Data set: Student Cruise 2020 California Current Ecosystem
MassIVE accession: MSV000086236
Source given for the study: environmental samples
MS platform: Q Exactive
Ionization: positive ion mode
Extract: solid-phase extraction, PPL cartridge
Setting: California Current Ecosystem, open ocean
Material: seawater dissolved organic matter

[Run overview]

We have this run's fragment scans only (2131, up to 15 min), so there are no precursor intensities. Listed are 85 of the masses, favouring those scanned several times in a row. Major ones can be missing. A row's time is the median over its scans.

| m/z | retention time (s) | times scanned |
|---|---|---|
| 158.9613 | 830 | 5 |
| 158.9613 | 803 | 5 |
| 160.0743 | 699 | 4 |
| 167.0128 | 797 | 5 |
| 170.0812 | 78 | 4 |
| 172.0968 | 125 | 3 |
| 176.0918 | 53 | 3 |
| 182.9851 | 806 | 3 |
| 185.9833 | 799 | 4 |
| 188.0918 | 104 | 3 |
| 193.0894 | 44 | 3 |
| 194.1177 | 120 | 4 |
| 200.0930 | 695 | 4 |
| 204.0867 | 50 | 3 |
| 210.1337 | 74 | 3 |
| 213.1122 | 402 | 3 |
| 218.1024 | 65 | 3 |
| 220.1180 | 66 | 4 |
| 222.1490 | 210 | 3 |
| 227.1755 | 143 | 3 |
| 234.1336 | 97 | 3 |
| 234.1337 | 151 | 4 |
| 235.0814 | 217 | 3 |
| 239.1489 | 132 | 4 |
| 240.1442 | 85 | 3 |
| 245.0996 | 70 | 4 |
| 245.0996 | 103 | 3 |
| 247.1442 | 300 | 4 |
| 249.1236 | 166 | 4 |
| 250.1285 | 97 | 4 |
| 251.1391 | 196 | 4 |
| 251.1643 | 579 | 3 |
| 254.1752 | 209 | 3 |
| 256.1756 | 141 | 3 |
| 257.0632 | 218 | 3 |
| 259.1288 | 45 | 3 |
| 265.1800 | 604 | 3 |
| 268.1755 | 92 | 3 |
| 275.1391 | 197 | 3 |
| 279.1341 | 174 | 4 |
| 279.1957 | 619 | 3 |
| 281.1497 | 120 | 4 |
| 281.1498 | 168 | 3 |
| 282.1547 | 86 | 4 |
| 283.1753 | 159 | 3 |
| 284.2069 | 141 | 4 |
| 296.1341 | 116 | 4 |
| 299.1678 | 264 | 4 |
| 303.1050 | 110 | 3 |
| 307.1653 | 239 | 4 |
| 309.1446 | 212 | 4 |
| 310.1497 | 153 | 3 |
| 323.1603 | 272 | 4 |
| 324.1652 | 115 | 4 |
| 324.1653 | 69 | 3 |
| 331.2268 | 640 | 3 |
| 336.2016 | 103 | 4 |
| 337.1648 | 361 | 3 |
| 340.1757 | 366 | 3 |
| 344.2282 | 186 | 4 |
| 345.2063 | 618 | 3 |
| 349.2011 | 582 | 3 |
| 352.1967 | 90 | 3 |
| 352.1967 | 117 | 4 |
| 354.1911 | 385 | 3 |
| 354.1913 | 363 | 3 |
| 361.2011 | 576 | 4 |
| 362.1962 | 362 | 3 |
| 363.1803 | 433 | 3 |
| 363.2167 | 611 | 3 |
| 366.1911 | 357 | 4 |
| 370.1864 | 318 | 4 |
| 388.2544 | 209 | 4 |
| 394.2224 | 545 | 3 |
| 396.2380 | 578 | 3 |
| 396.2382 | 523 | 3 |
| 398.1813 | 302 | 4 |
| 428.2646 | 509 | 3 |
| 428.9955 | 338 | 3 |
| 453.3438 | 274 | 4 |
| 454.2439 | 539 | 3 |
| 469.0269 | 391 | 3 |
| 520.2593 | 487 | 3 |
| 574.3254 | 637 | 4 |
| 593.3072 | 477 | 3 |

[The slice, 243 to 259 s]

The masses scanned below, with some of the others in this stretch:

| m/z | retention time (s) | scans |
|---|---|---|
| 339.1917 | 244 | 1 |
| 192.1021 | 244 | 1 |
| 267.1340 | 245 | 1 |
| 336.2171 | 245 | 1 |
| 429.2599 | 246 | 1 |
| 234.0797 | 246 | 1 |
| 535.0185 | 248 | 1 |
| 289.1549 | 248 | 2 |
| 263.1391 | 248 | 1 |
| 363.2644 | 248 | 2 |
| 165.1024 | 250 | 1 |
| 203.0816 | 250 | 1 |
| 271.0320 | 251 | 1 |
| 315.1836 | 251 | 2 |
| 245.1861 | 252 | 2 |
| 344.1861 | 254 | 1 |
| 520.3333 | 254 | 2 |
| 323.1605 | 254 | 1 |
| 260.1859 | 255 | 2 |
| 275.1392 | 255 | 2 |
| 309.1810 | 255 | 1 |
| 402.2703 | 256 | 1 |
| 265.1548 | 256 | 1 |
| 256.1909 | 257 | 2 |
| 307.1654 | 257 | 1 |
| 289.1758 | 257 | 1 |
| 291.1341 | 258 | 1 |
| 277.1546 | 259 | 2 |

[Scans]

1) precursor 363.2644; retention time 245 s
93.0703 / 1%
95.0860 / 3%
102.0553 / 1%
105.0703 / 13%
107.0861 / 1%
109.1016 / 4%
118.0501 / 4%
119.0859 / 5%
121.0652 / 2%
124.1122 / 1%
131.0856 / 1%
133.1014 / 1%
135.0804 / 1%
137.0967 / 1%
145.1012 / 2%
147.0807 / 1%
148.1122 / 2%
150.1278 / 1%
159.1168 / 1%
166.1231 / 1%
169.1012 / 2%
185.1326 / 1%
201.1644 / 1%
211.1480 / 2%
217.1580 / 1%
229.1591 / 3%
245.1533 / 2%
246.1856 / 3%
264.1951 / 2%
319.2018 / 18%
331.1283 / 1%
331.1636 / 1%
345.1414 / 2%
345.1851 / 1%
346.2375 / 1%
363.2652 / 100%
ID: Tentative composition C21H35N2O3+.
Peak formulas, by exact mass:
- 363.2652 = precursor
- 319.2018 = C18H27N2O3+
- 246.1856 = C16H24NO+
- 229.1591 = C16H21O+
- 201.1644 = C15H21+
- 185.1326 = C14H17+
- 169.1012 = C13H13+
- 166.1231 = C10H16NO+
- 159.1168 = C12H15+
- 150.1278 = C10H16N+
- 148.1122 = C10H14N+
- 147.0807 = C10H11O+
- 137.0967 = C9H13O+
- 135.0804 = C9H11O+
- 131.0856 = C10H11+
- 124.1122 = C8H14N+
- 121.0652 = C8H9O+
- 119.0859 = C9H11+
- 118.0501 = C4H8NO3+
- 109.1016 = C8H13+
- 107.0861 = C8H11+
- 105.0703 = C8H9+
- 102.0553 = C4H8NO2+
- 95.0860 = C7H11+
- 93.0703 = C7H9+

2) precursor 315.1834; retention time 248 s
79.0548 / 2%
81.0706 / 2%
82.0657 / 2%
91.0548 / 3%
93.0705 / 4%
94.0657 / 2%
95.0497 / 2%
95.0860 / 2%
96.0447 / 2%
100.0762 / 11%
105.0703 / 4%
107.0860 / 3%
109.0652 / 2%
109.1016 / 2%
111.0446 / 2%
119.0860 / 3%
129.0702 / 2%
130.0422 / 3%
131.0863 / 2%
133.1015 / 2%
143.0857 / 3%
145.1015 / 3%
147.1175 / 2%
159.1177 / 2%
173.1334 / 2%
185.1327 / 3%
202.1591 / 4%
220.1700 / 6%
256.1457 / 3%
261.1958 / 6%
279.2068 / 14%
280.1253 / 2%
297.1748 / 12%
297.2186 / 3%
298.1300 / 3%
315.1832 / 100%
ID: Tentative formulas, best first: C16H28ClN2O2+, score 0.16. Losses from the precursor: H2O to 297.1748, HCl to 279.2068. Fragments with one fitting formula: 173.1334 C13H17+, 159.1177 C12H15+, 147.1175 C11H15+, 143.0857 C11H11+, 131.0863 C10H11+, 129.0702 C10H9+, 119.0860 C9H11+, 111.0446 C6H7O2+, 109.1016 C8H13+, 109.0652 C7H9O+, 107.0860 C8H11+, 105.0703 C8H9+, 100.0762 C5H10NO+, 96.0447 C5H6NO+, 95.0860 C7H11+, 95.0497 C6H7O+, 94.0657 C6H8N+, 93.0705 C7H9+, 91.0548 C7H7+, 82.0657 C5H8N+, 81.0706 C6H9+, 79.0548 C6H7+.

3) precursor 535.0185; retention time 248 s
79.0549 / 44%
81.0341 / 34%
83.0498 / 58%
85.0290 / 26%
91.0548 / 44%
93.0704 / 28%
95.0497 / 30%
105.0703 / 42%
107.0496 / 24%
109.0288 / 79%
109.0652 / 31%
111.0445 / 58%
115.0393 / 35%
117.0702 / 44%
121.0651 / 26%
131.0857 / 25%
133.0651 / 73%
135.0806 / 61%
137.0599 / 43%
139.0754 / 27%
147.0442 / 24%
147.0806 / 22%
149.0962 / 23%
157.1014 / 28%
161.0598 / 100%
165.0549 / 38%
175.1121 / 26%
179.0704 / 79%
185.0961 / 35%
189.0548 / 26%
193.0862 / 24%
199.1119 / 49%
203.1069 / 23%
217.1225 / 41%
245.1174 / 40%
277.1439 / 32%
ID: Fragments with one fitting formula: 157.1014 C12H13+, 149.0962 C10H13O+, 147.0806 C10H11O+, 135.0806 C9H11O+, 131.0857 C10H11+, 121.0651 C8H9O+, 117.0702 C9H9+, 115.0393 C5H7O3+, 111.0445 C6H7O2+, 109.0652 C7H9O+, 109.0288 C6H5O2+, 107.0496 C7H7O+, 105.0703 C8H9+, 95.0497 C6H7O+, 93.0704 C7H9+, 91.0548 C7H7+, 85.0290 C4H5O2+, 83.0498 C5H7O+, 81.0341 C5H5O+, 79.0549 C6H7+.

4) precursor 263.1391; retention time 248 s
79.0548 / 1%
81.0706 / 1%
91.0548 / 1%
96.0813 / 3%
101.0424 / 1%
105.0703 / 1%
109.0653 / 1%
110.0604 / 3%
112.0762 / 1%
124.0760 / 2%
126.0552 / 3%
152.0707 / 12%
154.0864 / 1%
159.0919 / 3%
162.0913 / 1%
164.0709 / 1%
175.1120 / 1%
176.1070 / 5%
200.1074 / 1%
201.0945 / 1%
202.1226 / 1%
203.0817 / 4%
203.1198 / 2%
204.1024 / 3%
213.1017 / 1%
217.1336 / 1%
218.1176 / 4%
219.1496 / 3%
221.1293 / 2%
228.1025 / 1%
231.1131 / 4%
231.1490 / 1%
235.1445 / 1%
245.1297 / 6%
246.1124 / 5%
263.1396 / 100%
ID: Composition C14H19N2O3+; not identified further.
Peak formulas, by exact mass:
- 263.1396 = precursor
- 245.1297 = C14H17N2O2+
- 235.1445 = C13H19N2O2+
- 231.1131 = C13H15N2O2+
- 228.1025 = C14H14NO2+
- 221.1293 = C12H17N2O2+
- 219.1496 = C13H19N2O+
- 218.1176 = C13H16NO2+
- 217.1336 = C13H17N2O+
- 204.1024 = C12H14NO2+
- 203.0817 = C11H11N2O2+
- 202.1226 = C13H16NO+
- 200.1074 = C13H14NO+
- 176.1070 = C11H14NO+
- 175.1120 = C12H15O+
- 164.0709 = C9H10NO2+
- 162.0913 = C10H12NO+
- 159.0919 = C10H11N2+
- 154.0864 = C8H12NO2+
- 152.0707 = C8H10NO2+
- 126.0552 = C6H8NO2+
- 124.0760 = C7H10NO+
- 112.0762 = C6H10NO+
- 110.0604 = C6H8NO+
- 109.0653 = C7H9O+
- 105.0703 = C8H9+
- 96.0813 = C6H10N+
- 91.0548 = C7H7+
- 81.0706 = C6H9+
- 79.0548 = C6H7+

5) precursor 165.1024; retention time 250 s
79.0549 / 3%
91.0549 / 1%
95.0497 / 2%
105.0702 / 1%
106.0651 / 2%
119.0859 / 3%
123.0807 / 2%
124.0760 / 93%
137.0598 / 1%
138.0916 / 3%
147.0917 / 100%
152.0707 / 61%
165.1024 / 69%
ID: Composition C9H13N2O+; not identified further. Class: Pyridines and derivatives.
Peak formulas, by exact mass:
- 165.1024 = precursor
- 147.0917 = C9H11N2+
- 124.0760 = C7H10NO+

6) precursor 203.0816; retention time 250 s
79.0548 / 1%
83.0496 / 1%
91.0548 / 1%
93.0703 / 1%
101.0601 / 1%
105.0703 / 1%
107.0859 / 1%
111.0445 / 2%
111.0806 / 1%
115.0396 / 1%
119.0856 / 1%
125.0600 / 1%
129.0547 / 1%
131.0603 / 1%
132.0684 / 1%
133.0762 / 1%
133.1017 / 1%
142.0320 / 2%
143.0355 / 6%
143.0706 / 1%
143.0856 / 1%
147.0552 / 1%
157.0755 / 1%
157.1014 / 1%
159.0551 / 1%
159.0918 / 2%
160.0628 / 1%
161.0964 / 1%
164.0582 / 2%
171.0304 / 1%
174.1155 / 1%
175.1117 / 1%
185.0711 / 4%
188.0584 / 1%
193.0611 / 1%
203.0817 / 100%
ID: Ion C11H11N2O2+, likely [M+H]+ of C11H10N2O2; structure open.
Peak formulas, by exact mass:
- 203.0817 = precursor
- 188.0584 = C10H8N2O2+•
- 185.0711 = C11H9N2O+
- 164.0582 = C8H8N2O2+•
- 160.0628 = C9H8N2O+•
- 159.0918 = C10H11N2+
- 159.0551 = C9H7N2O+
- 147.0552 = C8H7N2O+
- 133.0762 = C8H9N2+
- 132.0684 = C8H8N2+•
- 131.0603 = C8H7N2+
- 125.0600 = C7H9O2+
- 119.0856 = C9H11+
- 111.0445 = C6H7O2+
- 107.0859 = C8H11+
- 105.0703 = C8H9+
- 93.0703 = C7H9+
- 91.0548 = C7H7+
- 83.0496 = C5H7O+
- 79.0548 = C6H7+

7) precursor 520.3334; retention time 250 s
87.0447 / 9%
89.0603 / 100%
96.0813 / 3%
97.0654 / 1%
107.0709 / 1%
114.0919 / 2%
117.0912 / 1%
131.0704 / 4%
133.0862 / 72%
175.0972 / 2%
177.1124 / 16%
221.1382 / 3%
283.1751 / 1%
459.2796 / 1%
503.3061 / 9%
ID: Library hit: undecaethylene glycol; C22H46O12; [M+NH4]+; OCCOCCOCCOCCOCCOCCOCCOCCOCCOCCOCCO. Compound class: Organic oxygen compounds > Organooxygen compounds.
Peak formulas, by exact mass:
- 221.1382 = C10H21O5+ (piece *CCOCCOCCOCCOCCO)
- 177.1124 = C8H17O4+ (piece *CCOCCOCCOCCO)
- 175.0972 = C8H15O4+
- 131.0704 = C6H11O3+
- 89.0603 = C4H9O2+ (piece *CCOCCO)
- 87.0447 = C4H7O2+

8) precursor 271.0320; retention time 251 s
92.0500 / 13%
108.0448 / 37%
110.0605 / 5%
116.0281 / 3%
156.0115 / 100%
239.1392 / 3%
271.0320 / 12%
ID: C9H10N4O2S2, seen as [M+H]+. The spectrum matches sulfamethizole, Cc1nnc(NS(=O)(=O)c2ccc(N)cc2)s1 (MSI level 2). Isomers are not excluded. (Benzenoids / Benzene and substituted derivatives).
Peak formulas, by exact mass:
- 271.0320 = precursor
- 156.0115 = C6H6NO2S+ (piece *S(=O)(=O)c1ccc(N)cc1)
- 116.0281 = C3H6N3S+
- 110.0605 = C6H8NO+
- 108.0448 = C6H6NO+
- 92.0500 = C6H6N+ (piece *c1ccc(N)cc1)

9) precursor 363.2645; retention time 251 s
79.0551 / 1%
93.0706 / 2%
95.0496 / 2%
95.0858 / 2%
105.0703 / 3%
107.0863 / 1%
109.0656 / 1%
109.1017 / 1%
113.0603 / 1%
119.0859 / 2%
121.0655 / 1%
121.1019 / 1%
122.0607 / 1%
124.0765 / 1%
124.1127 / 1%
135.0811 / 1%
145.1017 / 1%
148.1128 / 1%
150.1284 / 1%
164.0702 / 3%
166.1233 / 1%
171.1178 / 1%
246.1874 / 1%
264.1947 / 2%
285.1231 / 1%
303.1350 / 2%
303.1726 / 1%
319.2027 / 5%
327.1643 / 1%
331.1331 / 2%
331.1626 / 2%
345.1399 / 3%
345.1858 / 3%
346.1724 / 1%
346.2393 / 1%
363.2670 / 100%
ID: Tentative composition C21H35N2O3+.
Peak formulas, by exact mass:
- 363.2670 = precursor
- 346.2393 = C21H32NO3+
- 319.2027 = C18H27N2O3+
- 171.1178 = C13H15+
- 166.1233 = C10H16NO+
- 150.1284 = C10H16N+
- 148.1128 = C10H14N+
- 135.0811 = C9H11O+
- 124.1127 = C8H14N+
- 124.0765 = C7H10NO+
- 122.0607 = C7H8NO+
- 121.1019 = C9H13+
- 121.0655 = C8H9O+
- 119.0859 = C9H11+
- 113.0603 = C6H9O2+
- 109.1017 = C8H13+
- 109.0656 = C7H9O+
- 107.0863 = C8H11+
- 105.0703 = C8H9+
- 95.0858 = C7H11+
- 95.0496 = C6H7O+
- 93.0706 = C7H9+
- 79.0551 = C6H7+

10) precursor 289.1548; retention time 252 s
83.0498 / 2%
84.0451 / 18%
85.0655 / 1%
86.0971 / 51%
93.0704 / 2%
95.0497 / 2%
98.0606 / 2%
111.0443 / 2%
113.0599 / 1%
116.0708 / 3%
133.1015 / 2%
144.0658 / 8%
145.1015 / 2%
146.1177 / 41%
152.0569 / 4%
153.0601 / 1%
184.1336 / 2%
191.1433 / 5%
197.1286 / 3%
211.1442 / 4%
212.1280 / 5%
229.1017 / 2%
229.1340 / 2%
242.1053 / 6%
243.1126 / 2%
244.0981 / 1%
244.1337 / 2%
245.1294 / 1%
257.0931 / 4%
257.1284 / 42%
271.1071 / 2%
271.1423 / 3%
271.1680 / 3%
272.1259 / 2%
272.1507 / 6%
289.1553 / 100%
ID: Ion C16H21N2O3+, likely [M+H]+ of C16H20N2O3; structure open.
Peak formulas, by exact mass:
- 289.1553 = precursor
- 257.1284 = C15H17N2O2+
- 242.1053 = C14H14N2O2+•
- 212.1280 = C11H18NO3+
- 197.1286 = C10H17N2O2+
- 191.1433 = C13H19O+
- 146.1177 = C7H16NO2+
- 144.0658 = C6H10NO3+
- 116.0708 = C5H10NO2+
- 98.0606 = C5H8NO+
- 86.0971 = C5H12N+
- 84.0451 = C4H6NO+

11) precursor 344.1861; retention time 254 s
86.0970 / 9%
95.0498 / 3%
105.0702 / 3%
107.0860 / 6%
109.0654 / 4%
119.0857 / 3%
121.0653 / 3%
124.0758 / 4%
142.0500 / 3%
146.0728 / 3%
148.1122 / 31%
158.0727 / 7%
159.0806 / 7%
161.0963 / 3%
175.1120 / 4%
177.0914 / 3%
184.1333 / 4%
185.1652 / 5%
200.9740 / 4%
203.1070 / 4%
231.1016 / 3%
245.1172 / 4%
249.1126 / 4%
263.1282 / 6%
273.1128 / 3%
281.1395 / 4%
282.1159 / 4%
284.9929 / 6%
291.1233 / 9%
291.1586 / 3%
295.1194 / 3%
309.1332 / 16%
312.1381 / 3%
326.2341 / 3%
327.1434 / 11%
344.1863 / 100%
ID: Tentative composition C20H26NO4+.
Peak formulas, by exact mass:
- 344.1863 = precursor
- 273.1128 = C16H17O4+
- 263.1282 = C15H19O4+
- 249.1126 = C14H17O4+
- 245.1172 = C15H17O3+
- 231.1016 = C14H15O3+
- 203.1070 = C13H15O2+
- 184.1333 = C10H18NO2+
- 177.0914 = C11H13O2+
- 175.1120 = C12H15O+
- 161.0963 = C11H13O+
- 159.0806 = C11H11O+
- 158.0727 = C11H10O+•
- 148.1122 = C10H14N+
- 146.0728 = C10H10O+•
- 142.0500 = C6H8NO3+
- 124.0758 = C7H10NO+
- 121.0653 = C8H9O+
- 119.0857 = C9H11+
- 109.0654 = C7H9O+
- 107.0860 = C8H11+
- 105.0702 = C8H9+
- 95.0498 = C6H7O+
- 86.0970 = C5H12N+

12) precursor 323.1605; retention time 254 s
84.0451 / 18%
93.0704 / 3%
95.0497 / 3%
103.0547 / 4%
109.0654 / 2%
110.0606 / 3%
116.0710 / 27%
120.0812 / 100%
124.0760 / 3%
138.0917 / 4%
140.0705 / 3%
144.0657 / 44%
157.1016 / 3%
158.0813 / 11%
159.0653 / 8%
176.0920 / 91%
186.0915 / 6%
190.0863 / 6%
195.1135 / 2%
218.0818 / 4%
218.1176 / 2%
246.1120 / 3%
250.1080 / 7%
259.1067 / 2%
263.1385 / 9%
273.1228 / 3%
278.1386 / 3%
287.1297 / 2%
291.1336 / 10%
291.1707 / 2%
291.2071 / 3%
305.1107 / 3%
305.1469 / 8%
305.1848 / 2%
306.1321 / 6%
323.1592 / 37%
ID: Likely COC(=O)CCC(NC(=O)C(N)Cc1ccccc1)C(=O)OC or a close isomer (C16H22N2O5, [M+H]+). Class: Carboxylic acids and derivatives.
Peak formulas, by exact mass:
- 323.1592 = precursor
- 250.1080 = C13H16NO4+
- 218.0818 = C12H12NO3+
- 190.0863 = C11H12NO2+
- 186.0915 = C12H12NO+
- 176.0920 = C7H14NO4+
- 159.0653 = C7H11O4+
- 158.0813 = C7H12NO3+
- 144.0657 = C6H10NO3+
- 120.0812 = C8H10N+
- 116.0710 = C5H10NO2+
- 103.0547 = C8H7+
- 84.0451 = C4H6NO+

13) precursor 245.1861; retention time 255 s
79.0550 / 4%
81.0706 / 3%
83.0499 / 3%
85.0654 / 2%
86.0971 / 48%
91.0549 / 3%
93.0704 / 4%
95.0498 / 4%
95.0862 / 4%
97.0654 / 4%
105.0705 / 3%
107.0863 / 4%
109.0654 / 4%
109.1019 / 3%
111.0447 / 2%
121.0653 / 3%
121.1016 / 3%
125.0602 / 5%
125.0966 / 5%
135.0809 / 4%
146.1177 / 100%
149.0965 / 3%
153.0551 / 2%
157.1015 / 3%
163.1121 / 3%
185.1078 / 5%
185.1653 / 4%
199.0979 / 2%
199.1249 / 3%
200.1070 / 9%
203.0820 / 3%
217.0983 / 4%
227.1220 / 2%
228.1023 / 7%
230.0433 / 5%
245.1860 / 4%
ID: Ion C12H25N2O3+, likely [M+H]+ of C12H24N2O3; structure open. Class: Carboxylic acids and derivatives.
Peak formulas, by exact mass:
- 245.1860 = precursor
- 185.1653 = C10H21N2O+
- 146.1177 = C7H16NO2+
- 125.0966 = C8H13O+
- 125.0602 = C7H9O2+
- 93.0704 = C7H9+
- 86.0971 = C5H12N+
Chance of each structure for C12H24N2O3 [M+H]+:
- COC(=O)C(CC(C)C)NC(=O)C(N)C(C)C 0.12
- not listed 0.88

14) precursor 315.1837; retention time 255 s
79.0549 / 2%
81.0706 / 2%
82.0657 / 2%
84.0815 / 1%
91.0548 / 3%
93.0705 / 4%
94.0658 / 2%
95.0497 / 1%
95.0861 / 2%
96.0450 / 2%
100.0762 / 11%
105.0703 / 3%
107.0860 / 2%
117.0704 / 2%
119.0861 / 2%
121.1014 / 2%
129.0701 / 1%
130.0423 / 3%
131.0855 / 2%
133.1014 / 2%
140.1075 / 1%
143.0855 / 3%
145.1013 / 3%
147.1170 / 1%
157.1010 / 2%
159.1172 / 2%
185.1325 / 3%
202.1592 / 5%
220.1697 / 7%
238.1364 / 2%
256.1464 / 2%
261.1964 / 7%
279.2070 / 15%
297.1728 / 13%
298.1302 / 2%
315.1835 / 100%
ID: Losses from the precursor: HCl to 279.2070. Fragments with one fitting formula: 159.1172 C12H15+, 147.1170 C11H15+, 140.1075 C8H14NO+, 131.0855 C10H11+, 129.0701 C10H9+, 121.1014 C9H13+, 119.0861 C9H11+, 117.0704 C9H9+, 107.0860 C8H11+, 105.0703 C8H9+, 100.0762 C5H10NO+, 96.0450 C5H6NO+, 95.0861 C7H11+, 95.0497 C6H7O+, 94.0658 C6H8N+, 93.0705 C7H9+, 91.0548 C7H7+, 84.0815 C5H10N+, 82.0657 C5H8N+, 81.0706 C6H9+, 79.0549 C6H7+.

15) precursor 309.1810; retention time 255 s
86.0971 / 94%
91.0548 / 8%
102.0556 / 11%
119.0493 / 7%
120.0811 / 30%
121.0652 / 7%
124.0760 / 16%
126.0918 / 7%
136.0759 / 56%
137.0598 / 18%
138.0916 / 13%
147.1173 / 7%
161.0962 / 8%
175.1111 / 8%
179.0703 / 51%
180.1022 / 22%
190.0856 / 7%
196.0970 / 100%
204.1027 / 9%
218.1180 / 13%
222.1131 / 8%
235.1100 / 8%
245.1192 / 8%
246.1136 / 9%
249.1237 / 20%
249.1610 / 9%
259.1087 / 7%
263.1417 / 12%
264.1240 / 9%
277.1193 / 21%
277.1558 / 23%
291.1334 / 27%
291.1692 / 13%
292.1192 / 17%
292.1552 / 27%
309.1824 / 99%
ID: Ion C16H25N2O4+, likely [M+H]+ of C16H24N2O4; structure open. Class: Carboxylic acids and derivatives.
Peak formulas, by exact mass:
- 309.1824 = precursor
- 292.1552 = C16H22NO4+
- 277.1558 = C15H21N2O3+
- 264.1240 = C14H18NO4+
- 249.1610 = C14H21N2O2+
- 249.1237 = C13H17N2O3+
- 246.1136 = C14H16NO3+
- 222.1131 = C12H16NO3+
- 218.1180 = C13H16NO2+
- 204.1027 = C12H14NO2+
- 196.0970 = C10H14NO3+
- 180.1022 = C10H14NO2+
- 179.0703 = C10H11O3+
- 161.0962 = C11H13O+
- 147.1173 = C11H15+
- 138.0916 = C8H12NO+
- 137.0598 = C8H9O2+
- 136.0759 = C8H10NO+
- 126.0918 = C7H12NO+
- 124.0760 = C7H10NO+
- 121.0652 = C8H9O+
- 120.0811 = C8H10N+
- 119.0493 = C8H7O+
- 102.0556 = C4H8NO2+
- 91.0548 = C7H7+
- 86.0971 = C5H12N+
Chance of each structure for C16H24N2O4 [M+H]+:
- COC(=O)C(Cc1ccc(O)cc1)NC(=O)C(N)CC(C)C 0.18
- not listed 0.82

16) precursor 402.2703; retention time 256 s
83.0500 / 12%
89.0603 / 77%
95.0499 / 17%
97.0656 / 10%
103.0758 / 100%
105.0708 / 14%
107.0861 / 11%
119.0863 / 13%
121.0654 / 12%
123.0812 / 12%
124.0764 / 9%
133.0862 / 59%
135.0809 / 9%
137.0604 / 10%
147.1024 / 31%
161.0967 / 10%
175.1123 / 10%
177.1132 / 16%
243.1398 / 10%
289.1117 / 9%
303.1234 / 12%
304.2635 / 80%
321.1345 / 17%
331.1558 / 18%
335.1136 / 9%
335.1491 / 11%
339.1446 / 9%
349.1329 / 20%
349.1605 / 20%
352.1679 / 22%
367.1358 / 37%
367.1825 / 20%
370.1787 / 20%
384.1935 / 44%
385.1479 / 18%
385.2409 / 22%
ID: Tentatively COCCOCCOCCOCCOCCOCCOCCOCCO or a related isomer (C17H36O9, [M+NH4]+).
Peak formulas, by exact mass:
- 177.1132 = C8H17O4+
- 175.1123 = C12H15O+
- 161.0967 = C11H13O+
- 147.1024 = C7H15O3+
- 137.0604 = C8H9O2+
- 135.0809 = C9H11O+
- 123.0812 = C8H11O+
- 121.0654 = C8H9O+
- 119.0863 = C9H11+
- 107.0861 = C8H11+
- 105.0708 = C8H9+
- 103.0758 = C5H11O2+
- 97.0656 = C6H9O+
- 95.0499 = C6H7O+
- 89.0603 = C4H9O2+
- 83.0500 = C5H7O+
Chance of each structure for C17H36O9 [M+NH4]+:
- COCCOCCOCCOCCOCCOCCOCCOCCO 0.36
- not listed 0.64

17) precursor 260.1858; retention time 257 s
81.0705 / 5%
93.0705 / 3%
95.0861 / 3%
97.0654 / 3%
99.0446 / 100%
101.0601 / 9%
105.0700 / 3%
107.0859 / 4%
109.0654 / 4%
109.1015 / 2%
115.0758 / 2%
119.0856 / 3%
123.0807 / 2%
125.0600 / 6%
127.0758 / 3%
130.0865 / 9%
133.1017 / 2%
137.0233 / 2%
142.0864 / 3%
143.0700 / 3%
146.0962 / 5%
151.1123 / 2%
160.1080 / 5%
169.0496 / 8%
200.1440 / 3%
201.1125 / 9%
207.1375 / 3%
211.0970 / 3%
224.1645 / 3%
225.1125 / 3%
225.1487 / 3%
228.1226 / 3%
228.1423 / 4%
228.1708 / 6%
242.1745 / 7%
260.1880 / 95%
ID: Composition C13H26NO4+; not identified further.
Peak formulas, by exact mass:
- 260.1880 = precursor
- 201.1125 = C10H17O4+
- 146.0962 = C10H12N+
- 130.0865 = C6H12NO2+
- 125.0600 = C7H9O2+
- 109.0654 = C7H9O+
- 101.0601 = C5H9O2+
- 99.0446 = C5H7O2+
- 81.0705 = C6H9+

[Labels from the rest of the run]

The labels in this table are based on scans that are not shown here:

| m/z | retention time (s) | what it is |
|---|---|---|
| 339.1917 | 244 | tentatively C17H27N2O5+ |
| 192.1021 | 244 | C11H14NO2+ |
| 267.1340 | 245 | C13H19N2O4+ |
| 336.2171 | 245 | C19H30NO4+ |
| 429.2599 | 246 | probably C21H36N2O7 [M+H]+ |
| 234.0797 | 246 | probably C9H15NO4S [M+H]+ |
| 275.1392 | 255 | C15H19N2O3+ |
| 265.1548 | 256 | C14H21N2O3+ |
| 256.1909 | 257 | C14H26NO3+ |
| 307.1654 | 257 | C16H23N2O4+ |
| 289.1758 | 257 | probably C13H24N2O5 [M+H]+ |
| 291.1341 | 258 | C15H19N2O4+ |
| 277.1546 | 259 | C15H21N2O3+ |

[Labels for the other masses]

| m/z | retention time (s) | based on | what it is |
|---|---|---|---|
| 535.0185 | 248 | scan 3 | no label |
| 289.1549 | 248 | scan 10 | probably C16H20N2O3 [M+H]+ |
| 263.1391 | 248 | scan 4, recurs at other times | C14H19N2O3+ (perhaps background, or a peak's tail) |
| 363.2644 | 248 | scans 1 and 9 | tentatively C21H35N2O3+ |
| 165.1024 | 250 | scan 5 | C9H13N2O+ |
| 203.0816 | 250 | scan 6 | probably C11H10N2O2 [M+H]+ |
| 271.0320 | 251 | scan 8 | putatively sulfamethizole, C9H10N4O2S2 [M+H]+, often an added standard |
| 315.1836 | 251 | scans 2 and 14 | no label |
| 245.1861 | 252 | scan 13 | probably C12H24N2O3 [M+H]+ |
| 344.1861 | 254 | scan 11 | tentatively C20H26NO4+ |
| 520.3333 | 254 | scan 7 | putatively undecaethylene glycol, C22H46O12 [M+NH4]+, usually a lab contaminant |
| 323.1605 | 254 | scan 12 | likely COC(=O)CCC(NC(=O)C(N)Cc1ccccc1)C(=O)OC or an isomer, C16H22N2O5 [M+H]+ |
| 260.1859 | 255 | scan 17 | C13H26NO4+ |
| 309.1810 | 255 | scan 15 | probably C16H24N2O4 [M+H]+ |
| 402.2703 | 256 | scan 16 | tentatively COCCOCCOCCOCCOCCOCCOCCOCCO or an isomer, C17H36O9 [M+NH4]+, usually a lab contaminant |